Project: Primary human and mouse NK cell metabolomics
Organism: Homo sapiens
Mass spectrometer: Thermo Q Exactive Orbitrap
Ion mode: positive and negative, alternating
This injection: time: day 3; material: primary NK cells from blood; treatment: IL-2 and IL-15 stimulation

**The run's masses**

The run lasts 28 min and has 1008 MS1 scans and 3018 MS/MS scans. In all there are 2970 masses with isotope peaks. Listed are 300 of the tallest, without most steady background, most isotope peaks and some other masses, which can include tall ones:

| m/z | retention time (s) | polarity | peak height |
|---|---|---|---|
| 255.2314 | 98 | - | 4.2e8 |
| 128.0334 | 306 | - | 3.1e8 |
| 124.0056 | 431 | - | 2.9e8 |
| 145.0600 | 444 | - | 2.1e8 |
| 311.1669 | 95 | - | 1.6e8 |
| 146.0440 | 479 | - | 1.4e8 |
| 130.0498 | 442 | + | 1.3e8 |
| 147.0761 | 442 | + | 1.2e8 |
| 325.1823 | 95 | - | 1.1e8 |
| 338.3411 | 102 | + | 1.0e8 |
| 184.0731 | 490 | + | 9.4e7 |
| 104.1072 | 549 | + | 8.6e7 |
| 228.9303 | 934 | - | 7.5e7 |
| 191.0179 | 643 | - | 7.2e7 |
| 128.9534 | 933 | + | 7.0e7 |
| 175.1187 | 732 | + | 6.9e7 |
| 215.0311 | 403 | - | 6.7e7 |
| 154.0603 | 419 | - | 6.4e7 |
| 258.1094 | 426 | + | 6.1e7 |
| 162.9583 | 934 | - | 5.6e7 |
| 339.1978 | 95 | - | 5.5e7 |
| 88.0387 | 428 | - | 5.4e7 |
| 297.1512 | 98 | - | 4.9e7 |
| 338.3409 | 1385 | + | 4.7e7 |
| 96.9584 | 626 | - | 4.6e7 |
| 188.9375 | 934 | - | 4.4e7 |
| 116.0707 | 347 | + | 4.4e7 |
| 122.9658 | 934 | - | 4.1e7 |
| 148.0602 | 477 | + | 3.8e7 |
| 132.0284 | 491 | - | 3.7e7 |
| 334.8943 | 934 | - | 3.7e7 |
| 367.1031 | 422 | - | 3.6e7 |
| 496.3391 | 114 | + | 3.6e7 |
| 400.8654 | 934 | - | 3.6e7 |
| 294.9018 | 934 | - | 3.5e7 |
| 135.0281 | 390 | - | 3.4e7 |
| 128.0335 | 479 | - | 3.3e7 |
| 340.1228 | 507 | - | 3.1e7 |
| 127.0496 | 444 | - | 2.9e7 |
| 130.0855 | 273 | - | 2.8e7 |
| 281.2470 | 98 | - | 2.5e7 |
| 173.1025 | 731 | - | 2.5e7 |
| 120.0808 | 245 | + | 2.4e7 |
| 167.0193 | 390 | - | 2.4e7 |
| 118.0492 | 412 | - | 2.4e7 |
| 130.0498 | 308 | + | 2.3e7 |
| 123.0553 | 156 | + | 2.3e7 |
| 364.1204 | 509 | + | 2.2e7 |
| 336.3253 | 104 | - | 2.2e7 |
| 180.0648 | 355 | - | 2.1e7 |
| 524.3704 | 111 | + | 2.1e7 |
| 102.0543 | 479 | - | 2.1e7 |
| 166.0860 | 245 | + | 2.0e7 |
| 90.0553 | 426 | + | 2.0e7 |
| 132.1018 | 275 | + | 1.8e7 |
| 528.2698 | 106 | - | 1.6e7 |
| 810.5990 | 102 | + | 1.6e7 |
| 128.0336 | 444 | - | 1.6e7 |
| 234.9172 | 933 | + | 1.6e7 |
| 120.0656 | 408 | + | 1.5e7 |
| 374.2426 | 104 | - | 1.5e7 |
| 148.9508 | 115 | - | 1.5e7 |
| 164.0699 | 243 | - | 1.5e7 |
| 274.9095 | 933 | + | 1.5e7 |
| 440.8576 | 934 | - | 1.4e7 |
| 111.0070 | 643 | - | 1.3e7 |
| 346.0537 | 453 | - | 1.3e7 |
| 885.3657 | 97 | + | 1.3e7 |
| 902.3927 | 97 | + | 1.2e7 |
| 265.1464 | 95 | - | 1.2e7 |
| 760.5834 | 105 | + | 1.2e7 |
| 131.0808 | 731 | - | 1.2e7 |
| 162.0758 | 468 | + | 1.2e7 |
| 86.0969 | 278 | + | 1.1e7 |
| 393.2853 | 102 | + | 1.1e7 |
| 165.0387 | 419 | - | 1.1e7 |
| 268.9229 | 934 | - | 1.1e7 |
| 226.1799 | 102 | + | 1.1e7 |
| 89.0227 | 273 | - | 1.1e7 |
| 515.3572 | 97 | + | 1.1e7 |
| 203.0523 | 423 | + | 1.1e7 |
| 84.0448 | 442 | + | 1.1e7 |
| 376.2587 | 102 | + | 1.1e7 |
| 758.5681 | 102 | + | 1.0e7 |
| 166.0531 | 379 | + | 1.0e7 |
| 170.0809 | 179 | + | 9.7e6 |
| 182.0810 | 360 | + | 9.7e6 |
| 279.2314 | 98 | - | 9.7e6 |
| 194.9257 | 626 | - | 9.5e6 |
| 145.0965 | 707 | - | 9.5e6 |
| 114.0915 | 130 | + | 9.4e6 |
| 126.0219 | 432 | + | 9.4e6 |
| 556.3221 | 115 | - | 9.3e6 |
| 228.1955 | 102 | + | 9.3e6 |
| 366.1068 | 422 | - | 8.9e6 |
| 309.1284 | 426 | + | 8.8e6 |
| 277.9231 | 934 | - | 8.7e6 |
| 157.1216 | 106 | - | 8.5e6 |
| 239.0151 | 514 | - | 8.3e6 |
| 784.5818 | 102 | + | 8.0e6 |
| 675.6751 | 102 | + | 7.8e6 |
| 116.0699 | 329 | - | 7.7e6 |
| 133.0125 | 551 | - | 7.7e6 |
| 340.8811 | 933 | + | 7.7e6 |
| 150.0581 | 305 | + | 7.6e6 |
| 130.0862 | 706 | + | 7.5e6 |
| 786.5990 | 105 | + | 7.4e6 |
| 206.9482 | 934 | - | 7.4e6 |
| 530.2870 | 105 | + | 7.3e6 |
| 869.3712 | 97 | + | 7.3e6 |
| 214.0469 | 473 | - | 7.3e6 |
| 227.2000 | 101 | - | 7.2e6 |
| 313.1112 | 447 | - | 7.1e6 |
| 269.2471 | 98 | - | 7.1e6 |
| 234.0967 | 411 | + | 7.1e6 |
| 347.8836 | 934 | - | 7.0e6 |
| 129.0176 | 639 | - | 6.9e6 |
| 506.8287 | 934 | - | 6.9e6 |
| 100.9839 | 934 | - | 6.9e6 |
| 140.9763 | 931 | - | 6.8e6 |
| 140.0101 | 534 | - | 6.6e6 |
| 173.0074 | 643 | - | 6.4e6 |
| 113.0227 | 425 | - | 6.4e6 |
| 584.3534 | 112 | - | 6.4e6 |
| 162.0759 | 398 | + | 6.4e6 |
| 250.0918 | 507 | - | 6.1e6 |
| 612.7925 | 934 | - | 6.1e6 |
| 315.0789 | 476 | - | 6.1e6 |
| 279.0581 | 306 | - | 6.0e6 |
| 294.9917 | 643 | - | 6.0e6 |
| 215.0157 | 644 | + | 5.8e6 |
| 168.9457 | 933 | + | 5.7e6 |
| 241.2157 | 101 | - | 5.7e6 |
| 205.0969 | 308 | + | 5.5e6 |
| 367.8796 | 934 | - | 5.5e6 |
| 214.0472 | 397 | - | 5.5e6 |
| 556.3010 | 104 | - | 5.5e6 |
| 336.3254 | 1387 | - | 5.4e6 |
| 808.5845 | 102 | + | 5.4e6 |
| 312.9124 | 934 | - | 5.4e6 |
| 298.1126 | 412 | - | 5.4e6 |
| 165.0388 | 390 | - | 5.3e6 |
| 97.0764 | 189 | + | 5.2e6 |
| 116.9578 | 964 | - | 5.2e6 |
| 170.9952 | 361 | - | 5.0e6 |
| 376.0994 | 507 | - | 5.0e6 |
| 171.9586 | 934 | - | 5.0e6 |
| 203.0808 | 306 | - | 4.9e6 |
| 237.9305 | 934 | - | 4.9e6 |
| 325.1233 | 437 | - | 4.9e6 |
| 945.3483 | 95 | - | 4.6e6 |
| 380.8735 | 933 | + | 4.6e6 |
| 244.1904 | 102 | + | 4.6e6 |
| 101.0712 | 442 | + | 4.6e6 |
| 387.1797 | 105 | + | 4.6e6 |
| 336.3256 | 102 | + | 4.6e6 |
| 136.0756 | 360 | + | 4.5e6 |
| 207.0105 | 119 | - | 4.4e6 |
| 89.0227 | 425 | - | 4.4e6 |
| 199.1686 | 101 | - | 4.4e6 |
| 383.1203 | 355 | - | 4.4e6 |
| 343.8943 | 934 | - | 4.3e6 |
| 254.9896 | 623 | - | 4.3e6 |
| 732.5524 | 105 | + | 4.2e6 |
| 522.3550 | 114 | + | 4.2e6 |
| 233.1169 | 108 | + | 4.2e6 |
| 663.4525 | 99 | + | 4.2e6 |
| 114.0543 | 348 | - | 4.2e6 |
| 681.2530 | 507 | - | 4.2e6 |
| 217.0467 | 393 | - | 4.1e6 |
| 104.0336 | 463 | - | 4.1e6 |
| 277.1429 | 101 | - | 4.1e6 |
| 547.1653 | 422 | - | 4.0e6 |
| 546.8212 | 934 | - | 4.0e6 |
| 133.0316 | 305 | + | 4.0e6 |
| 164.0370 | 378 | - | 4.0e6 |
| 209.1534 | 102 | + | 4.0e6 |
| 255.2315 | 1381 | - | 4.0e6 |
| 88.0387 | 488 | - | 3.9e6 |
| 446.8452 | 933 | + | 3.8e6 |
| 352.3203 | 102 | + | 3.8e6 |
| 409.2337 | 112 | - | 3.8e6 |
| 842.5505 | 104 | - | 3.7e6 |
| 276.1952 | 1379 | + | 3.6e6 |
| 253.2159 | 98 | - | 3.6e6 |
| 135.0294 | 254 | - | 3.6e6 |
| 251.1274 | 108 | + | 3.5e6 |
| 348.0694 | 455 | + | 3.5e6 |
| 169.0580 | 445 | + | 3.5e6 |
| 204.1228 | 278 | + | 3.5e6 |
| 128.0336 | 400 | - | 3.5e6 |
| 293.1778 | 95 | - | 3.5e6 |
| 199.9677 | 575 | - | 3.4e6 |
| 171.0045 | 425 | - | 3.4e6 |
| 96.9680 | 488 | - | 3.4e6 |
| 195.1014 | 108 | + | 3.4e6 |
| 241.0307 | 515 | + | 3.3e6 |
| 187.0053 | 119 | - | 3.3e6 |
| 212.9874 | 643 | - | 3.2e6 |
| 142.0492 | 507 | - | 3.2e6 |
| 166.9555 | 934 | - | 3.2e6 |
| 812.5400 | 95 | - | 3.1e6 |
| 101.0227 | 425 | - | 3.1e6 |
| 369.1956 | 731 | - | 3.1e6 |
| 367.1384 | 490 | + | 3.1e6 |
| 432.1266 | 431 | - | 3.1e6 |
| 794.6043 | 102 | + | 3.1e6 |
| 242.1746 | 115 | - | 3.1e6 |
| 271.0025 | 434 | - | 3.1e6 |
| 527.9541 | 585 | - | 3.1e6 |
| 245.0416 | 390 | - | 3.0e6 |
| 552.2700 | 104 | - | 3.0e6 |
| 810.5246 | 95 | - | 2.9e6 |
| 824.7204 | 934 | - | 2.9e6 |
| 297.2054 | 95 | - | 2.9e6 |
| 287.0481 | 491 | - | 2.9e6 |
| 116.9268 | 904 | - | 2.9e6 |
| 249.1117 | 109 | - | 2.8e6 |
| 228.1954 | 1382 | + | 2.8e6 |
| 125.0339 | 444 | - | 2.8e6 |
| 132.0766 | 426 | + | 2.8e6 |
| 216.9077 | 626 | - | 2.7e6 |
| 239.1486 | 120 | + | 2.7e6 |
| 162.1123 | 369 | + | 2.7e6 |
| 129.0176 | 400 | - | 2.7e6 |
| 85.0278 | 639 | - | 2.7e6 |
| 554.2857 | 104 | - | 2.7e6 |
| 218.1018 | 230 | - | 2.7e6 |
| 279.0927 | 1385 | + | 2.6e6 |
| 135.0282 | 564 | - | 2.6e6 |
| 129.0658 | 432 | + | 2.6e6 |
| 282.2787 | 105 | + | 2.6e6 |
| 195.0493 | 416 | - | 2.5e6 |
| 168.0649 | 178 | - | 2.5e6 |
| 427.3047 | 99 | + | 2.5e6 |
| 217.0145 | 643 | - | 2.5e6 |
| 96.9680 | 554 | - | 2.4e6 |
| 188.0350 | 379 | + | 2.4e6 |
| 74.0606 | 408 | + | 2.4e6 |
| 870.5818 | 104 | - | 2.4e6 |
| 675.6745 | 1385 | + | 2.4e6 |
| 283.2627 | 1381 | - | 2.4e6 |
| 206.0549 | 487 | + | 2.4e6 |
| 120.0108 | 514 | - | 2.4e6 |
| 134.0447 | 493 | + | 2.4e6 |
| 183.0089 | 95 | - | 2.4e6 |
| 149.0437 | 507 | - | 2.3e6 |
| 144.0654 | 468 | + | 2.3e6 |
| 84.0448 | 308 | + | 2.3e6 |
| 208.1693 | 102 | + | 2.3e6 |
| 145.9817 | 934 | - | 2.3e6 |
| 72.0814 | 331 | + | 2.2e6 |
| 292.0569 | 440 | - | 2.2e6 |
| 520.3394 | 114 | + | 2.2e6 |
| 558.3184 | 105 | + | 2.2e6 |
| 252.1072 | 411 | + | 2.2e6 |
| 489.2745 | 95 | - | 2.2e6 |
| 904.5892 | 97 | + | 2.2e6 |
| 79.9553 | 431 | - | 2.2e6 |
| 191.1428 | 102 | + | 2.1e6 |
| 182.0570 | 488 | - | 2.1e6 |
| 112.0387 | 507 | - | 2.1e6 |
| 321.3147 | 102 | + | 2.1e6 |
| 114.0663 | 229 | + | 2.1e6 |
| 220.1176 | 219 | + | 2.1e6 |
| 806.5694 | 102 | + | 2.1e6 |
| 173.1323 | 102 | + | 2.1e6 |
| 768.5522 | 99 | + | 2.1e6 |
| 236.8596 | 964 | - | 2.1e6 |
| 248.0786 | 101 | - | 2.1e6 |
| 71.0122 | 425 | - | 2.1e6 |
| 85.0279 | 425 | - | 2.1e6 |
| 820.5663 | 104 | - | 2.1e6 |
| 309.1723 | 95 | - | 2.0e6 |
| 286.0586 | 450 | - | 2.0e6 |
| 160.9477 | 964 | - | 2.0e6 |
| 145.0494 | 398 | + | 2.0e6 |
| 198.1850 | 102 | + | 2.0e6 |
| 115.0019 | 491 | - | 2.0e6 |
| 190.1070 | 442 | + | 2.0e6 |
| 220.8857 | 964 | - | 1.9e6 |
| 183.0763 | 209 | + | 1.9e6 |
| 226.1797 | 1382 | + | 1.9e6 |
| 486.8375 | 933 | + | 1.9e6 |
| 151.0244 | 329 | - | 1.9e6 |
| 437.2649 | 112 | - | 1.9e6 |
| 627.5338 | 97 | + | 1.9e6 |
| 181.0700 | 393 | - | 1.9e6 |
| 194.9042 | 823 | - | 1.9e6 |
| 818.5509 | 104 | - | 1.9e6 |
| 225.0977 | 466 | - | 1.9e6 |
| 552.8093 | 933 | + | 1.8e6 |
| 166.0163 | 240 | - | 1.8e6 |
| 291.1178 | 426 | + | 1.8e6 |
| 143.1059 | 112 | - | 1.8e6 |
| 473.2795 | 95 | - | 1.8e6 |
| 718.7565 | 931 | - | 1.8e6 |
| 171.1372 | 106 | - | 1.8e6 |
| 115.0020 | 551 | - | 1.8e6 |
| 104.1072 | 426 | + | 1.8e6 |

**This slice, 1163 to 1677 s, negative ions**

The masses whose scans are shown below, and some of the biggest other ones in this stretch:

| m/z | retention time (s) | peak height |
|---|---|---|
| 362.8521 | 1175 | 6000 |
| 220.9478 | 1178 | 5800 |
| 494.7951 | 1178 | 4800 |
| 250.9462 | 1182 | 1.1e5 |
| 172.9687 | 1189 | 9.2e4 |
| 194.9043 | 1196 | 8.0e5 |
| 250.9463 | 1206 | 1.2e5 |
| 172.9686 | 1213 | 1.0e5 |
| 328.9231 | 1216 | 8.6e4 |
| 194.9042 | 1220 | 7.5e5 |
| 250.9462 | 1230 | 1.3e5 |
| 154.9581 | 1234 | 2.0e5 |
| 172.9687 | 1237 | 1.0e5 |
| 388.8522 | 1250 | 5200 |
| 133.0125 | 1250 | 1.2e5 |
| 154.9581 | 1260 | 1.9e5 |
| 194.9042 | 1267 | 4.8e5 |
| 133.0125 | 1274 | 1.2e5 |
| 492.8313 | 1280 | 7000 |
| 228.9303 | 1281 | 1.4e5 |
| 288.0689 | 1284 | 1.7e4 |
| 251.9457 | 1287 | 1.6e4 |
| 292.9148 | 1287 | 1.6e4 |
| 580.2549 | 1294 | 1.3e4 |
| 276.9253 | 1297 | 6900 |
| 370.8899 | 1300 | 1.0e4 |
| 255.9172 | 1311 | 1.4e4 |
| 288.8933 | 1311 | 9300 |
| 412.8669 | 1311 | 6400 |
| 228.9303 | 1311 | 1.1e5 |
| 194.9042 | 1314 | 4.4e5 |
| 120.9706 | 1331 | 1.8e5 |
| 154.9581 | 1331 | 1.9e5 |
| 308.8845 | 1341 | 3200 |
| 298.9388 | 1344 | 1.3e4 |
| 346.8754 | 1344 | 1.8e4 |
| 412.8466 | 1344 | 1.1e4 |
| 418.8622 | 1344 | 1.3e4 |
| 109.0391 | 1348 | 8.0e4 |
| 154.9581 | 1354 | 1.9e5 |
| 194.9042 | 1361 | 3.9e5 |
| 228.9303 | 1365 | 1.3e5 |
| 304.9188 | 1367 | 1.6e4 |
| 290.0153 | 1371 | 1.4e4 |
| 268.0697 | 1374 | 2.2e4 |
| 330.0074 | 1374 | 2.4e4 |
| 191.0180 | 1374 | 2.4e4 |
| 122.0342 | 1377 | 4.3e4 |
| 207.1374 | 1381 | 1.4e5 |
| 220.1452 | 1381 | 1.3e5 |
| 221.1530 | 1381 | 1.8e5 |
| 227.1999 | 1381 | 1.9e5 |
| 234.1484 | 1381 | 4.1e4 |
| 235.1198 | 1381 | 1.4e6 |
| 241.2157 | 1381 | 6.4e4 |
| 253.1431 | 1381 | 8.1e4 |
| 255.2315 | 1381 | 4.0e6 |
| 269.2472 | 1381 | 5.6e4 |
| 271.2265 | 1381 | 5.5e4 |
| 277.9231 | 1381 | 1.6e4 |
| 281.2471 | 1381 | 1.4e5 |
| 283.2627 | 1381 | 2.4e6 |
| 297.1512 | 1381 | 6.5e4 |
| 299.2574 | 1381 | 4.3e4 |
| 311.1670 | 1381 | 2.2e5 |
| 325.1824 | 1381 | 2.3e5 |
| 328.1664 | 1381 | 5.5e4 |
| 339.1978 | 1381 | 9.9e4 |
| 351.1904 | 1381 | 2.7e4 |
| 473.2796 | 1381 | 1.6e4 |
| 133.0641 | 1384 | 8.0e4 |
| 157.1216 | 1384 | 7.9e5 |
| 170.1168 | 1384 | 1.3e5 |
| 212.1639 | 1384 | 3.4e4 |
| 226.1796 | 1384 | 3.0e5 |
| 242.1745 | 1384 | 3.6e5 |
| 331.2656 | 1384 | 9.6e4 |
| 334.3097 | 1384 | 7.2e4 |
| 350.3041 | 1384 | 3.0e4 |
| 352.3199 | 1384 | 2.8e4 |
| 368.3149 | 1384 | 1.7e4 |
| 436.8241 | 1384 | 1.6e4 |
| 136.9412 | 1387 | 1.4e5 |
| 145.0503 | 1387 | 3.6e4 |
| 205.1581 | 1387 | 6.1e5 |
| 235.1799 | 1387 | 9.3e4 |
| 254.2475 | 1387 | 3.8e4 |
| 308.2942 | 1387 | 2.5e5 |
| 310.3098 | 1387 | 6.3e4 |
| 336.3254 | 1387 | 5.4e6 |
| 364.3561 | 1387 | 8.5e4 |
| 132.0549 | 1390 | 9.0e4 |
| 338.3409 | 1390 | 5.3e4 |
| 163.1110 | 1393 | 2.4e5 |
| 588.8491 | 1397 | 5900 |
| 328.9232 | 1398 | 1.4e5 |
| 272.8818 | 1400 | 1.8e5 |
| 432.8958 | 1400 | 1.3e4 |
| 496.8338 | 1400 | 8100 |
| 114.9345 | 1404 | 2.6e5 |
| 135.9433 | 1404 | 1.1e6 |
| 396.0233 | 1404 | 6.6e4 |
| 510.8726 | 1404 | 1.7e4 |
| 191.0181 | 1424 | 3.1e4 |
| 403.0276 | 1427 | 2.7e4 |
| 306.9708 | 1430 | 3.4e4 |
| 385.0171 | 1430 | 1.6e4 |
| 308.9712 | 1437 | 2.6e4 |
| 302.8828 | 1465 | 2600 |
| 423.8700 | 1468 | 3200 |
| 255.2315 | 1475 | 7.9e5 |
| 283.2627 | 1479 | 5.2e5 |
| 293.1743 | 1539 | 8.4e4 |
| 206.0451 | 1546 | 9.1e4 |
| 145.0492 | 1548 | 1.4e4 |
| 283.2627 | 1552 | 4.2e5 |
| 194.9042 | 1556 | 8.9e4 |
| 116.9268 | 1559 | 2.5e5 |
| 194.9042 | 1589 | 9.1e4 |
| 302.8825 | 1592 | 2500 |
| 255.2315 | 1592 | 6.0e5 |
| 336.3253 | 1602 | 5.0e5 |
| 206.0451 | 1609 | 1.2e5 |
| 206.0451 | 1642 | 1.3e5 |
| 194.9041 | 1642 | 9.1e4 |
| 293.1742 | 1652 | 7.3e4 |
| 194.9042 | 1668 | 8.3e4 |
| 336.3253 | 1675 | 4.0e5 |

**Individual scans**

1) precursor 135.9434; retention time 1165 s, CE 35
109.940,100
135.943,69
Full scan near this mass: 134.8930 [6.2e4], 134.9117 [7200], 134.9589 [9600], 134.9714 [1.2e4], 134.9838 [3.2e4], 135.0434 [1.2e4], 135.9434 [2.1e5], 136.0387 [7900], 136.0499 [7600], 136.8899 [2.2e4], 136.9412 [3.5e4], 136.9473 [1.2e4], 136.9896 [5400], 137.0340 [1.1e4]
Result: Likely inorganic or metal-containing ion.

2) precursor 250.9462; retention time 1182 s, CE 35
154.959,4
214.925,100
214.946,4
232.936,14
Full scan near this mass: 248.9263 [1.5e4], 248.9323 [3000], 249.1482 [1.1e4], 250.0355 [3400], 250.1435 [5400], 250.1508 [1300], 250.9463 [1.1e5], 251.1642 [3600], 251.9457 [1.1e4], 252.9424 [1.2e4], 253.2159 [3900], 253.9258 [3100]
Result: Likely inorganic or metal-containing ion. This scan alone may not settle the call.

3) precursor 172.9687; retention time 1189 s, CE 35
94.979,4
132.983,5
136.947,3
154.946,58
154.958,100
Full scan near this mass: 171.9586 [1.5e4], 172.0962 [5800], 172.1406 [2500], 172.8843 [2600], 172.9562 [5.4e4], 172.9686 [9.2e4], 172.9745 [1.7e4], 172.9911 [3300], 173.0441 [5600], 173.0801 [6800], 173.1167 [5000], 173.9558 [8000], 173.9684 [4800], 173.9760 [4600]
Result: Likely inorganic or metal-containing ion. The spectrum may be mixed.

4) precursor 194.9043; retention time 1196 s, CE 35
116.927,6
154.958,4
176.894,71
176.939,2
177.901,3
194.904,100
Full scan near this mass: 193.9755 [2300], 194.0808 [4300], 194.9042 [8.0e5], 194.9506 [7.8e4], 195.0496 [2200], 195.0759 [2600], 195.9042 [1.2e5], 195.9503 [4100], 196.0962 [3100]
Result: Likely inorganic or metal-containing ion.

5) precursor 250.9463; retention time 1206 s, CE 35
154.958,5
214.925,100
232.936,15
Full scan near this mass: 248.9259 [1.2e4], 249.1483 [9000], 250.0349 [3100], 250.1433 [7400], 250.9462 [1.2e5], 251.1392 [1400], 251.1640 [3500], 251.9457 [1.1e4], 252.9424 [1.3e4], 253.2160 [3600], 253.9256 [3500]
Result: Likely inorganic or metal-containing ion.

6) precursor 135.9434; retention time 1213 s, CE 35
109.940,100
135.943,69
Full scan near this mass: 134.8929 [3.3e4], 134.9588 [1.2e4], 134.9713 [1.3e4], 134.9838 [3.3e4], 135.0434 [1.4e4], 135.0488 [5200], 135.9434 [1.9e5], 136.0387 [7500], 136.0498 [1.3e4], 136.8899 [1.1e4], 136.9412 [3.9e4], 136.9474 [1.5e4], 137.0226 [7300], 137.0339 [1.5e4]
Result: Likely inorganic or metal-containing ion.

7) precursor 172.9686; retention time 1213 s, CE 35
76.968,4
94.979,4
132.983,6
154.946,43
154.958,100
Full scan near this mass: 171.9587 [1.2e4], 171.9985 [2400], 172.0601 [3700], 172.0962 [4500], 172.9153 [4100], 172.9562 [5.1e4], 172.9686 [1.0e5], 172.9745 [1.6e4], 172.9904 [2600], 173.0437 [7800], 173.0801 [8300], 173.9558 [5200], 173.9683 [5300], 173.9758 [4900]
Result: Likely inorganic or metal-containing ion. The spectrum may be mixed.

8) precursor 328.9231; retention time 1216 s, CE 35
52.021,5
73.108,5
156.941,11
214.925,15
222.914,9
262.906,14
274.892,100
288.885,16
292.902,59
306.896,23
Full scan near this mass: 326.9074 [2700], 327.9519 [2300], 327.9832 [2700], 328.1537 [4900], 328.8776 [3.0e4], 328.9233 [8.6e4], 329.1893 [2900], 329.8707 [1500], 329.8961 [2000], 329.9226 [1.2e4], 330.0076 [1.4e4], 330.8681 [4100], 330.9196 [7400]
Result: Likely inorganic or metal-containing ion.

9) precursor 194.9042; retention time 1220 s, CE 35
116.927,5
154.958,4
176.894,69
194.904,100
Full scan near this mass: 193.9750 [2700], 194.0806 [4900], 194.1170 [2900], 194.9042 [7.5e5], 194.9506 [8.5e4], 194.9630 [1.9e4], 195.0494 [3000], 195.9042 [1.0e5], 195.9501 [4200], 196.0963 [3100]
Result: Likely inorganic or metal-containing ion.

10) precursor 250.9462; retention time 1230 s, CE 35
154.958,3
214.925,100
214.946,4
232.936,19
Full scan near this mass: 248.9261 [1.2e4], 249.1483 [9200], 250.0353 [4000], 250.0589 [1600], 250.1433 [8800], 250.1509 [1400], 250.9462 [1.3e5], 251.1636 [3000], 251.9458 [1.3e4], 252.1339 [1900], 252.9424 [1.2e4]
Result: Likely inorganic or metal-containing ion.

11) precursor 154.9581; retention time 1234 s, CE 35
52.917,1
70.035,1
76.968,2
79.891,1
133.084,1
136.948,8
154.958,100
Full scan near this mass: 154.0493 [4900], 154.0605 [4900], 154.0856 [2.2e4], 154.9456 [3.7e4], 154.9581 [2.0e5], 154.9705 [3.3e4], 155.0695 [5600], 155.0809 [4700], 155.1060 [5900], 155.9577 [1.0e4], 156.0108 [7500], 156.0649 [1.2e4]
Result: Likely inorganic or metal-containing ion.

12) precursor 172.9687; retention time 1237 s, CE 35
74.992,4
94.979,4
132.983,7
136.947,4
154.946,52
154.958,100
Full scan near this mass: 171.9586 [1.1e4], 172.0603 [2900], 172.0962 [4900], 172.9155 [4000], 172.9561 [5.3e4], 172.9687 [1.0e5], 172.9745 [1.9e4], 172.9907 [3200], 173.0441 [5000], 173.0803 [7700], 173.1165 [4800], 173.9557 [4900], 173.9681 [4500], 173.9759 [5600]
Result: Likely inorganic or metal-containing ion.

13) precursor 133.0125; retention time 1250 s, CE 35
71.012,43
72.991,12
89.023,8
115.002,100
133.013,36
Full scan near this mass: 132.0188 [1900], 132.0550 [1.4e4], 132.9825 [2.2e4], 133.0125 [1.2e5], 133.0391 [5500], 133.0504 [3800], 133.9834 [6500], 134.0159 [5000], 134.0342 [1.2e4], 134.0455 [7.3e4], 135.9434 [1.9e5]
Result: Losses from the precursor: H2O to 115.002, C2H4O2 to 72.991. Formula: undetermined. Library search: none.

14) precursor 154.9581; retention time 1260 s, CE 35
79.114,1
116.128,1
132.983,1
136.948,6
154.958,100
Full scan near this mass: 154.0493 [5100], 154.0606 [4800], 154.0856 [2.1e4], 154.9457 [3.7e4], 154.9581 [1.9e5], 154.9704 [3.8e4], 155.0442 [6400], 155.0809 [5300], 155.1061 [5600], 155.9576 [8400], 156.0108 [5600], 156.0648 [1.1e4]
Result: Likely inorganic or metal-containing ion.

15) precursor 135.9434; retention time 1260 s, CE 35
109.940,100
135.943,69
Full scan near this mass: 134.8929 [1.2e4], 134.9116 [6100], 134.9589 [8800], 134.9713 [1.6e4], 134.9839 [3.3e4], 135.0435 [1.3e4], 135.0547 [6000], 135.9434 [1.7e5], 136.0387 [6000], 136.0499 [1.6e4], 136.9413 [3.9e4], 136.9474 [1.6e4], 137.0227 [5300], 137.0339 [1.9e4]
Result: Likely inorganic or metal-containing ion.

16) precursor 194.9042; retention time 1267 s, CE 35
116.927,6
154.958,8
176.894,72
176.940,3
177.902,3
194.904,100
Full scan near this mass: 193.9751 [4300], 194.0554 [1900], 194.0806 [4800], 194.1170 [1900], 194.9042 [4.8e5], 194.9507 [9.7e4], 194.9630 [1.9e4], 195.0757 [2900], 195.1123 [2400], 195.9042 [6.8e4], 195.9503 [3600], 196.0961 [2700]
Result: Likely inorganic or metal-containing ion.

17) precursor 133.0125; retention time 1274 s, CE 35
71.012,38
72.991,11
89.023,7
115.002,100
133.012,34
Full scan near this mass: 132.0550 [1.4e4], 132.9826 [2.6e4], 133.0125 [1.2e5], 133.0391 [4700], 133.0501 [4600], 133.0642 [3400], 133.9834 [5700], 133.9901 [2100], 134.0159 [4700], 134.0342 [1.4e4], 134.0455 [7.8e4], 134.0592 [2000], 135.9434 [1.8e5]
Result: Losses from the precursor: H2O to 115.002, C2H4O2 to 72.991. Formula: undetermined. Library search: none.

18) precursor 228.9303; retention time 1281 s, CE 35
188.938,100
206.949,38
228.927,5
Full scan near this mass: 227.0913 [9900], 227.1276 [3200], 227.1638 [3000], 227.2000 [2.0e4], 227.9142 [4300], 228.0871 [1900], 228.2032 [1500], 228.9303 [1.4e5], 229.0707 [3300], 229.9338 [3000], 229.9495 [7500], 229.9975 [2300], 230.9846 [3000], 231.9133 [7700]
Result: Likely inorganic or metal-containing ion.

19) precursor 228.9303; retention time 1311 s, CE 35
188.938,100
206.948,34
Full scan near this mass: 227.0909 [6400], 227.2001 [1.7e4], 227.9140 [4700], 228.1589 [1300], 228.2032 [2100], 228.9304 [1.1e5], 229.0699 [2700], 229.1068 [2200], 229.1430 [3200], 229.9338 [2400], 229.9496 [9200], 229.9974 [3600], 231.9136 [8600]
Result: Likely inorganic or metal-containing ion.

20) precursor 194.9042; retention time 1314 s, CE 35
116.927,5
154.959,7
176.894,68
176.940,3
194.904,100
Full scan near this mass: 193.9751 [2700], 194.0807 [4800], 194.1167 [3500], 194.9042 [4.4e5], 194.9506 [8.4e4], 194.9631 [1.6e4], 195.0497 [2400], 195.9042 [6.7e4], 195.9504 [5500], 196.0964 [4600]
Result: Likely inorganic or metal-containing ion.

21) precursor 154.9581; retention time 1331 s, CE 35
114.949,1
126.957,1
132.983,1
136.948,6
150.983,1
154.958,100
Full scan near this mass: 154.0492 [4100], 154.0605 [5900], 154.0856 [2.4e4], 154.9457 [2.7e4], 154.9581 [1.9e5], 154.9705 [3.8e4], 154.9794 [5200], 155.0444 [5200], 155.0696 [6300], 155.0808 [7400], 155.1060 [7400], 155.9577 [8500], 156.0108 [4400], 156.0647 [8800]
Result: Likely inorganic or metal-containing ion.

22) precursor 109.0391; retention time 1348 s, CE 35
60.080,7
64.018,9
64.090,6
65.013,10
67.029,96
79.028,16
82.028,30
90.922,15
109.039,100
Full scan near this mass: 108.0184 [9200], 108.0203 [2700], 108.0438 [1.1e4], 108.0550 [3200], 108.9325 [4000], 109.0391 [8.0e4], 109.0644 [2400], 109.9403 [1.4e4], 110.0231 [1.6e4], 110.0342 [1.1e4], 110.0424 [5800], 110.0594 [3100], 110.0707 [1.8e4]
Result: Losses from the precursor: HCN to 82.028, CH2O to 79.028, C2H2O to 67.029. Formula: undetermined. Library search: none.

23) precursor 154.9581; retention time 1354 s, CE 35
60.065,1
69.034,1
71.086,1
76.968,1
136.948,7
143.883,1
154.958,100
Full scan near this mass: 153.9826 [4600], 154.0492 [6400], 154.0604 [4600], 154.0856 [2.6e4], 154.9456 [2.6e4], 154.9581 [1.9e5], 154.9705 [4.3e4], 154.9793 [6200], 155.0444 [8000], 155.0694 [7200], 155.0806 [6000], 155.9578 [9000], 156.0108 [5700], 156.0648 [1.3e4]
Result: Likely inorganic or metal-containing ion.

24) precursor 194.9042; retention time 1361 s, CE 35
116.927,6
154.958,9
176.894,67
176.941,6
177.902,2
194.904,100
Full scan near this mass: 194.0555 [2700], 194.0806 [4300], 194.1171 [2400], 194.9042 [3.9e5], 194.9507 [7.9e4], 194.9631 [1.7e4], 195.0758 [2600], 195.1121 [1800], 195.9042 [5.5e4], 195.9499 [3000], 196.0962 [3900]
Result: Likely inorganic or metal-containing ion.

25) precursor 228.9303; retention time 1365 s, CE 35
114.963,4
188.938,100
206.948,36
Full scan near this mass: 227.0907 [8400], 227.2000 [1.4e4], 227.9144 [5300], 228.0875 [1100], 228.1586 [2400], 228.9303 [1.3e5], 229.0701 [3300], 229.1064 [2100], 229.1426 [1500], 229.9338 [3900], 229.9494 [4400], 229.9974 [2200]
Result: Likely inorganic or metal-containing ion.

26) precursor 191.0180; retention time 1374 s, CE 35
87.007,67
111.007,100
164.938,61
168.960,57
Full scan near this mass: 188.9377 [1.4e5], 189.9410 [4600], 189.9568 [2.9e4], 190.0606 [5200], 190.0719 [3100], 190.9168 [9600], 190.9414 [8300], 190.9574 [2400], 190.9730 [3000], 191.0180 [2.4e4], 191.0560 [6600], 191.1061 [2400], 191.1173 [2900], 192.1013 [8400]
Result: The ion is C6H7O7-. This scan alone may not settle the call. Some main peaks are unassigned, so the spectrum may be mixed. The spectrum may be mixed.

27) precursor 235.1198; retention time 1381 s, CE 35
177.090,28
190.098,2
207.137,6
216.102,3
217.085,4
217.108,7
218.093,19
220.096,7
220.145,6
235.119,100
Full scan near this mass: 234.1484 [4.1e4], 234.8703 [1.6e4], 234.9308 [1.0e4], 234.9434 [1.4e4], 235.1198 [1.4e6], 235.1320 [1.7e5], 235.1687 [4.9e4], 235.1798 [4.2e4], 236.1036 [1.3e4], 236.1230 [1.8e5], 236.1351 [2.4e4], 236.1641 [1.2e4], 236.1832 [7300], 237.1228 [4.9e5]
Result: Formula candidates: C11H15N4O2- 0.55. The first would be C11H16N4O2 as [M-H]-. Under C11H15N4O2-: assigned product ions: 218.093 C11H12N3O2-, 190.098 C10H12N3O-. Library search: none.

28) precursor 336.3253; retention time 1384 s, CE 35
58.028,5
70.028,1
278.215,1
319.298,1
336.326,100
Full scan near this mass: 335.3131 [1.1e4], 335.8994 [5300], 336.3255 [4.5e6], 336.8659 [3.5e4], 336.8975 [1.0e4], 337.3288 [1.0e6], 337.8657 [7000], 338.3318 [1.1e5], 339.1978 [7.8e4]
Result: Tentative composition C22H42NO-.

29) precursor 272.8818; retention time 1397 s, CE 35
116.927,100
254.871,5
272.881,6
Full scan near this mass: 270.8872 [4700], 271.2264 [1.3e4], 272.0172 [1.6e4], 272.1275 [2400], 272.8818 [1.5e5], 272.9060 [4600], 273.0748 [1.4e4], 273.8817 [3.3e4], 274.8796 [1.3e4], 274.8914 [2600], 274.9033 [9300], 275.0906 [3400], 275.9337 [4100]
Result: Likely inorganic or metal-containing ion. This scan alone may not settle the call.

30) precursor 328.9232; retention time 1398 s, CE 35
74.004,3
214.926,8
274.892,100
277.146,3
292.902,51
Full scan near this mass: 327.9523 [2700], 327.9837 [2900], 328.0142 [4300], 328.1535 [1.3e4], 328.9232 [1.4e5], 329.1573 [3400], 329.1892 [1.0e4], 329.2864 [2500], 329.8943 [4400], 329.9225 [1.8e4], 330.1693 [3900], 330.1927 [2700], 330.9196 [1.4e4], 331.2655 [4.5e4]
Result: Likely inorganic or metal-containing ion.

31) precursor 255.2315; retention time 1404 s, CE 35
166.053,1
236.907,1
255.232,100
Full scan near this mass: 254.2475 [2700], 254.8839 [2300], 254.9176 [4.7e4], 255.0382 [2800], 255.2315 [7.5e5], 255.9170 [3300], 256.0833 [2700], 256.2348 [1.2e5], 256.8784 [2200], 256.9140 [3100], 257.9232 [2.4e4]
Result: C16H31O2-; most likely C16H32O2 as [M-H]-. No structure assigned.

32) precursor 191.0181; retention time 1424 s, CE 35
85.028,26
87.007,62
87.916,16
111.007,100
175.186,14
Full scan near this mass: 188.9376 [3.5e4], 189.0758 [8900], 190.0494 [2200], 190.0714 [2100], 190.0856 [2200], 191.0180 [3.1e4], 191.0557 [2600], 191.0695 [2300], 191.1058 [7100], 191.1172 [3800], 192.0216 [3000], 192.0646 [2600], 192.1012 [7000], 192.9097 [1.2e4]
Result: Tentative composition C6H7O7-. Some main peaks are unassigned, so the spectrum may be mixed.

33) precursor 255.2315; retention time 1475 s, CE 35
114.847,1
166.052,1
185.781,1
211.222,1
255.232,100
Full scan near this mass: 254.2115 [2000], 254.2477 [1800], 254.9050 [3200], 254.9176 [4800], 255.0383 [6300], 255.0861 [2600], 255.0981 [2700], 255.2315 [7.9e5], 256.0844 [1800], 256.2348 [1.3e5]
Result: Tentative composition C16H31O2-.

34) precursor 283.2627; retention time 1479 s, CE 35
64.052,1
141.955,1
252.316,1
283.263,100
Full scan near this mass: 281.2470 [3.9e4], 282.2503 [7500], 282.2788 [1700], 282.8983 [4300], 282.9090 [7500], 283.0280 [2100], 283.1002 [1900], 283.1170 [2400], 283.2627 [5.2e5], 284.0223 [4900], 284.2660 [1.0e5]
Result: Tentative composition C18H35O2-.

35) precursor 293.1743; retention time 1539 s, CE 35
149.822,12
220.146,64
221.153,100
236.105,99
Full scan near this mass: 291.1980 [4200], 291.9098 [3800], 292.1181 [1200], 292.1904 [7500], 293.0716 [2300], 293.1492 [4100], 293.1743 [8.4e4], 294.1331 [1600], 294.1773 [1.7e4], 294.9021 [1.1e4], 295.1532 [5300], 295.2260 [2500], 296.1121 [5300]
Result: The ion is C17H25O4-. This scan alone may not settle the call.

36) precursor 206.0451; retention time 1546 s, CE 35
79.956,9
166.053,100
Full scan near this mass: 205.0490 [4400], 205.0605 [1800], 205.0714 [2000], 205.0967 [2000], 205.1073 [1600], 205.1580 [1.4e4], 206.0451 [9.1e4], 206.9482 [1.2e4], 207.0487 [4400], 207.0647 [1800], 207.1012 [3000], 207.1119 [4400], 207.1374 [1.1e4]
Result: Formula candidates: C10H8NO4- 0.86. The first would be C10H9NO4 as [M-H]-. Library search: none.

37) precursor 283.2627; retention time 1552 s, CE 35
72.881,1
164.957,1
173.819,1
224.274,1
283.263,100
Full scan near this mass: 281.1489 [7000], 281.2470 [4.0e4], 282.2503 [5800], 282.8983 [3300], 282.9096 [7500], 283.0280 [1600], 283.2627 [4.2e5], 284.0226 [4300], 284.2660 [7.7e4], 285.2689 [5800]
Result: Tentative composition C18H35O2-.

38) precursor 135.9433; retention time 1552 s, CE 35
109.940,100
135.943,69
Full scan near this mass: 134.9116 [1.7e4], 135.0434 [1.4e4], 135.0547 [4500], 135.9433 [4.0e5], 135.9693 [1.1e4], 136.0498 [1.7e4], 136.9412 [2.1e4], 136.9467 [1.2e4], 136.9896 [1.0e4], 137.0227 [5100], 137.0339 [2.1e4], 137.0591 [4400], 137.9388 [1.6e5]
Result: Likely inorganic or metal-containing ion.

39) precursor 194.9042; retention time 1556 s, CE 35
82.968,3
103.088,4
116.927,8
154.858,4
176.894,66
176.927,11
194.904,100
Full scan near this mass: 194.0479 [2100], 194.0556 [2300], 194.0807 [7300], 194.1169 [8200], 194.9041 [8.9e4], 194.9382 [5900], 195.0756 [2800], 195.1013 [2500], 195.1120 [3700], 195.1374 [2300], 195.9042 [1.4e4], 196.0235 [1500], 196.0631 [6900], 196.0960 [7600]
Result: Likely inorganic or metal-containing ion.

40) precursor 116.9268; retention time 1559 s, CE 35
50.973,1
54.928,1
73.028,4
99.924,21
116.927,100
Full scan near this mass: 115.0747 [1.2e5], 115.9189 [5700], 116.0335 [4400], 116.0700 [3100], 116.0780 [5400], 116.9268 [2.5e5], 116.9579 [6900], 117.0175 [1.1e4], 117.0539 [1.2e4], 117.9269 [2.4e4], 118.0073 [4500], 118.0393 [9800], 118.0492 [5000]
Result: Likely inorganic or metal-containing ion.

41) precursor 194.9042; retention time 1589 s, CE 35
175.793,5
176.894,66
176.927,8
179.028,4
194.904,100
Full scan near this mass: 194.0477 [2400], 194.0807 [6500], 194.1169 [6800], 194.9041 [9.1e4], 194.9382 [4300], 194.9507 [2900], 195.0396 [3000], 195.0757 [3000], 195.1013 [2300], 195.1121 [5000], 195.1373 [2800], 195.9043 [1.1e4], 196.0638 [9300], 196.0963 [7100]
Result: Likely inorganic or metal-containing ion.

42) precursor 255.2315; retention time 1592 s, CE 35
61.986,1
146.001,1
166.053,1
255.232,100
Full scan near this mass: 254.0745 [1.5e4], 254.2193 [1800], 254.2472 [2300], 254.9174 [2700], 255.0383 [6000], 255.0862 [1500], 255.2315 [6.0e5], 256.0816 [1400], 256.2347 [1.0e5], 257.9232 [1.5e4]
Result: Tentative composition C16H31O2-.

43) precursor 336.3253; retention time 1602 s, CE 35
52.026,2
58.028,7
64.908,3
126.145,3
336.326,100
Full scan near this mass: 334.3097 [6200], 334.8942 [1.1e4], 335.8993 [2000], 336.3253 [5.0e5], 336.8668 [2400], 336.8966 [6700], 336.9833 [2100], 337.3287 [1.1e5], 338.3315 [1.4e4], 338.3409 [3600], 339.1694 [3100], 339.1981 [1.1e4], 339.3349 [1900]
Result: Tentative composition C22H42NO-.

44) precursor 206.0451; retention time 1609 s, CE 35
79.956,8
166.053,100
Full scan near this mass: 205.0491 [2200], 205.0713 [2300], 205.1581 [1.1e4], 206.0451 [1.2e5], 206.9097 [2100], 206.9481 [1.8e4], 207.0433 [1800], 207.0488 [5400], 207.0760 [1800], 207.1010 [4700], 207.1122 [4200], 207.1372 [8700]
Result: Formula candidates: C10H8NO4- 0.88. The first would be C10H9NO4 as [M-H]-. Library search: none.

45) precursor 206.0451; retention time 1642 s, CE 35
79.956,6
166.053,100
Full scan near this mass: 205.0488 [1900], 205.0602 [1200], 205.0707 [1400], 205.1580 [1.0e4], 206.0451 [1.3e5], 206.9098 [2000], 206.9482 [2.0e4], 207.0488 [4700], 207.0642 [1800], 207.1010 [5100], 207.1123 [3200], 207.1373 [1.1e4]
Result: Formula candidates: C10H8NO4- 0.86. The first would be C10H9NO4 as [M-H]-. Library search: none.

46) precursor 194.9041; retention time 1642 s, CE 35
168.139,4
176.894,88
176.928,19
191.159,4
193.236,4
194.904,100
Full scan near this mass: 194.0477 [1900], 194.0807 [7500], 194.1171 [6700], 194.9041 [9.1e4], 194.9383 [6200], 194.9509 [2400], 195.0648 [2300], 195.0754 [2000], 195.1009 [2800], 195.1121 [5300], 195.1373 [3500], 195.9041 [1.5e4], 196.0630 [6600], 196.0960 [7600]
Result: Likely inorganic or metal-containing ion.

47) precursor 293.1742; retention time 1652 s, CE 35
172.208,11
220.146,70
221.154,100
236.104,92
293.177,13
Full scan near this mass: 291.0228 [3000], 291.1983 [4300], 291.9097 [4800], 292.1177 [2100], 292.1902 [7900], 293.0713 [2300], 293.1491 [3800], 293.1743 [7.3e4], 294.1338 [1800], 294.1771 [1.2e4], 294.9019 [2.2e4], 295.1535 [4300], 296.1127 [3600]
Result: The ion is C17H25O4-. This scan alone may not settle the call.

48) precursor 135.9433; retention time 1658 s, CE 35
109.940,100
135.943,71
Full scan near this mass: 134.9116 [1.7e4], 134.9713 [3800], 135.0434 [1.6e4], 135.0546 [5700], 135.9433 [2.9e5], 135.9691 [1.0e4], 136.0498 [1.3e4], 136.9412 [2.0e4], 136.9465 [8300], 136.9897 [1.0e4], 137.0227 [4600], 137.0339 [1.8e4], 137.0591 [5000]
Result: Likely inorganic or metal-containing ion.

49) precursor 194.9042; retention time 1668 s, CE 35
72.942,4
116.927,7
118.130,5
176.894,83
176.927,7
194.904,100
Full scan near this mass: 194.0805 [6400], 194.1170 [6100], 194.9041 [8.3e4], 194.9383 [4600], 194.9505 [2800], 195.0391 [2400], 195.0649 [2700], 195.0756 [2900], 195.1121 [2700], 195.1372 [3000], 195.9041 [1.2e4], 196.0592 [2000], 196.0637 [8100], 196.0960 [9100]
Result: Likely inorganic or metal-containing ion.

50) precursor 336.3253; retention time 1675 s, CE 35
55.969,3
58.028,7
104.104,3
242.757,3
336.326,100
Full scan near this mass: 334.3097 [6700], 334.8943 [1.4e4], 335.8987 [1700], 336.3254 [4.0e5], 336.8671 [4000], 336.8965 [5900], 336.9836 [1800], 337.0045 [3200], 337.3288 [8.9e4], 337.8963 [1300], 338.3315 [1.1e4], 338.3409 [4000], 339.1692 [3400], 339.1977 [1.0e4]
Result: Tentative composition C22H42NO-.

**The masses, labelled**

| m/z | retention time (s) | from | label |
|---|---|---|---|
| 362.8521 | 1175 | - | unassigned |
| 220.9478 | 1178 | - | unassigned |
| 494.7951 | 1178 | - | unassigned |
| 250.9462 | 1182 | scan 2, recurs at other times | probably an inorganic or metal-containing ion (perhaps background, or a peak's tail) |
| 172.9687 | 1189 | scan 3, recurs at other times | probably an inorganic or metal-containing ion (perhaps background, or a peak's tail) |
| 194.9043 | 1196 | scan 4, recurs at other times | probably an inorganic or metal-containing ion (perhaps background, or a peak's tail) |
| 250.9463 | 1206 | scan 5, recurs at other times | probably an inorganic or metal-containing ion (perhaps background, or a peak's tail) |
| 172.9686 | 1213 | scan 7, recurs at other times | probably an inorganic or metal-containing ion (perhaps background, or a peak's tail) |
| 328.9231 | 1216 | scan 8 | probably an inorganic or metal-containing ion |
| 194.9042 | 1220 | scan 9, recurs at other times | probably an inorganic or metal-containing ion (perhaps background, or a peak's tail) |
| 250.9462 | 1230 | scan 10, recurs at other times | probably an inorganic or metal-containing ion (perhaps background, or a peak's tail) |
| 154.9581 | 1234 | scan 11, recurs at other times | probably an inorganic or metal-containing ion (perhaps background, or a peak's tail) |
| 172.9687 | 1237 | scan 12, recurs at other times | probably an inorganic or metal-containing ion (perhaps background, or a peak's tail) |
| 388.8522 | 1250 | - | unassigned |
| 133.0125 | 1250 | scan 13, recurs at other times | unassigned (perhaps background, or a peak's tail) |
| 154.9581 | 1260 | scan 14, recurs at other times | probably an inorganic or metal-containing ion (perhaps background, or a peak's tail) |
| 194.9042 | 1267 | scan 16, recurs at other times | probably an inorganic or metal-containing ion (perhaps background, or a peak's tail) |
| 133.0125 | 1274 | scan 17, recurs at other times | unassigned (perhaps background, or a peak's tail) |
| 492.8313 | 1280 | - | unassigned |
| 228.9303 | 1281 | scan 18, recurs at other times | probably an inorganic or metal-containing ion (perhaps background, or a peak's tail) |
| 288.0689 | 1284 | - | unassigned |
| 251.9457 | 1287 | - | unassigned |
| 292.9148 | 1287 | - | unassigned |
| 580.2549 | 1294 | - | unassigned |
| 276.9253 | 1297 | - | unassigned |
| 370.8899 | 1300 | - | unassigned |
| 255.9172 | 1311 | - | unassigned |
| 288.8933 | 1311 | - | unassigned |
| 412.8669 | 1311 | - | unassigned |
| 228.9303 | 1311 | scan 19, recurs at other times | probably an inorganic or metal-containing ion (perhaps background, or a peak's tail) |
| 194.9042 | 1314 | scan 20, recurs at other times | probably an inorganic or metal-containing ion (perhaps background, or a peak's tail) |
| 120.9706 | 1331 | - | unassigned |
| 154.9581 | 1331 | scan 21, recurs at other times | probably an inorganic or metal-containing ion (perhaps background, or a peak's tail) |
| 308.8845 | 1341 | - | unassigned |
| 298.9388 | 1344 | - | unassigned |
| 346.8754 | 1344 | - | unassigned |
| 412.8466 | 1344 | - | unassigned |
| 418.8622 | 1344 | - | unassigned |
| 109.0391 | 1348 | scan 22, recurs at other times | unassigned (perhaps background, or a peak's tail) |
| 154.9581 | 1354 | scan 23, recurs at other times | probably an inorganic or metal-containing ion (perhaps background, or a peak's tail) |
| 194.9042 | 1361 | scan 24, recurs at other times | probably an inorganic or metal-containing ion (perhaps background, or a peak's tail) |
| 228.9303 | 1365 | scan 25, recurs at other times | probably an inorganic or metal-containing ion (perhaps background, or a peak's tail) |
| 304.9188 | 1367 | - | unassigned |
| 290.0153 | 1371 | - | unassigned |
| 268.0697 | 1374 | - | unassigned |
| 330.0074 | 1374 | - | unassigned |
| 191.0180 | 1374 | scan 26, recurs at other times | probably C6H7O7- (the spectrum may be mixed) (perhaps background, or a peak's tail) |
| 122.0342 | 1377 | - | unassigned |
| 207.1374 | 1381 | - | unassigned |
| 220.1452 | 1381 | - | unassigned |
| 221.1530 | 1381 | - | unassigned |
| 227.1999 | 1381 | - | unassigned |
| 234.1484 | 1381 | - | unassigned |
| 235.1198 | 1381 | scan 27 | unassigned |
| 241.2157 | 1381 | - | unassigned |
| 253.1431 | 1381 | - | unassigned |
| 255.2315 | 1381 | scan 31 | probably C16H32O2 [M-H]- |
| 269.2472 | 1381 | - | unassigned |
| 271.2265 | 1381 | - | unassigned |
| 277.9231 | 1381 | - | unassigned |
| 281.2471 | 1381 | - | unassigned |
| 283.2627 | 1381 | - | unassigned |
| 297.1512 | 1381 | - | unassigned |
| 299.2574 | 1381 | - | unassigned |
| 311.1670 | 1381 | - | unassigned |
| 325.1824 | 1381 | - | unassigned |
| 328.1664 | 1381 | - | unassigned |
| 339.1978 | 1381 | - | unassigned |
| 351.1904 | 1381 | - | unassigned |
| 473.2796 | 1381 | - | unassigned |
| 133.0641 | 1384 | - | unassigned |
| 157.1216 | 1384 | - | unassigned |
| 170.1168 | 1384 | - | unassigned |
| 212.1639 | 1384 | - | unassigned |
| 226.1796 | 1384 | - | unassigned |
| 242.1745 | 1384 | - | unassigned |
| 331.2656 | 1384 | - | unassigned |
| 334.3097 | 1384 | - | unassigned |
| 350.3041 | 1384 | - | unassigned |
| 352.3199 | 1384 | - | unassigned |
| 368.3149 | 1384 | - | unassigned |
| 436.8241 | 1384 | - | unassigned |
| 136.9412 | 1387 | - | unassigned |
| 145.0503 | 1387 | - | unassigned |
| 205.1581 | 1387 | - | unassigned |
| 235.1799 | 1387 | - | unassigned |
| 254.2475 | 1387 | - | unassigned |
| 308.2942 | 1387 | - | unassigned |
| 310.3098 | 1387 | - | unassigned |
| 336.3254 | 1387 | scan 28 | tentatively C22H42NO- |
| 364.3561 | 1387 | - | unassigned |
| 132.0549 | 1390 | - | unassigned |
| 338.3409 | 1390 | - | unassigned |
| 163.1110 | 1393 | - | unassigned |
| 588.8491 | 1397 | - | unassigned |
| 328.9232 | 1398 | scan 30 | probably an inorganic or metal-containing ion |
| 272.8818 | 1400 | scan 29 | probably an inorganic or metal-containing ion |
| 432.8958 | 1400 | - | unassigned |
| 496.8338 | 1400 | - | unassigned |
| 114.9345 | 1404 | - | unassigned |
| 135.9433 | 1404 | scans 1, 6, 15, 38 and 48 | probably an inorganic or metal-containing ion |
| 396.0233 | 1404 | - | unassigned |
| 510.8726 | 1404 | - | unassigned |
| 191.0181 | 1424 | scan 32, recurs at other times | tentatively C6H7O7- (the spectrum may be mixed) (perhaps background, or a peak's tail) |
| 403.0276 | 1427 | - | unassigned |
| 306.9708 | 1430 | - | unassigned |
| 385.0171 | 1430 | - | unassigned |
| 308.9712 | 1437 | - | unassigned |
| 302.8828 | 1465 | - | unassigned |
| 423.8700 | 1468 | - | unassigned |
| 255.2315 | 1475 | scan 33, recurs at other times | tentatively C16H31O2- (perhaps background, or a peak's tail) |
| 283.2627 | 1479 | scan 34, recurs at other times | tentatively C18H35O2- (perhaps background, or a peak's tail) |
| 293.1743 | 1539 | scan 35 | probably C17H25O4- |
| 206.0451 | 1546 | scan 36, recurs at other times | unassigned (perhaps background, or a peak's tail) |
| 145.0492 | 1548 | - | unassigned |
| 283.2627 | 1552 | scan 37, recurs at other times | tentatively C18H35O2- (perhaps background, or a peak's tail) |
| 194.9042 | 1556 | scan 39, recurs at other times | probably an inorganic or metal-containing ion (perhaps background, or a peak's tail) |
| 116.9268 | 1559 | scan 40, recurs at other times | probably an inorganic or metal-containing ion (perhaps background, or a peak's tail) |
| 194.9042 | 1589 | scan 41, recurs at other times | probably an inorganic or metal-containing ion (perhaps background, or a peak's tail) |
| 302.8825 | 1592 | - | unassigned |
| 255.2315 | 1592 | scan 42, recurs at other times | tentatively C16H31O2- (perhaps background, or a peak's tail) |
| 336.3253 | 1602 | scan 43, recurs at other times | tentatively C22H42NO- (perhaps background, or a peak's tail) |
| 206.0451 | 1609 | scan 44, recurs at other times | unassigned (perhaps background, or a peak's tail) |
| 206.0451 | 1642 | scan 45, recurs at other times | unassigned (perhaps background, or a peak's tail) |
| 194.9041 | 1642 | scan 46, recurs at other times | probably an inorganic or metal-containing ion (perhaps background, or a peak's tail) |
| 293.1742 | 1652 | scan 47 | probably C17H25O4- |
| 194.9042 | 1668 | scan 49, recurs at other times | probably an inorganic or metal-containing ion (perhaps background, or a peak's tail) |
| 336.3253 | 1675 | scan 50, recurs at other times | tentatively C22H42NO- (perhaps background, or a peak's tail) |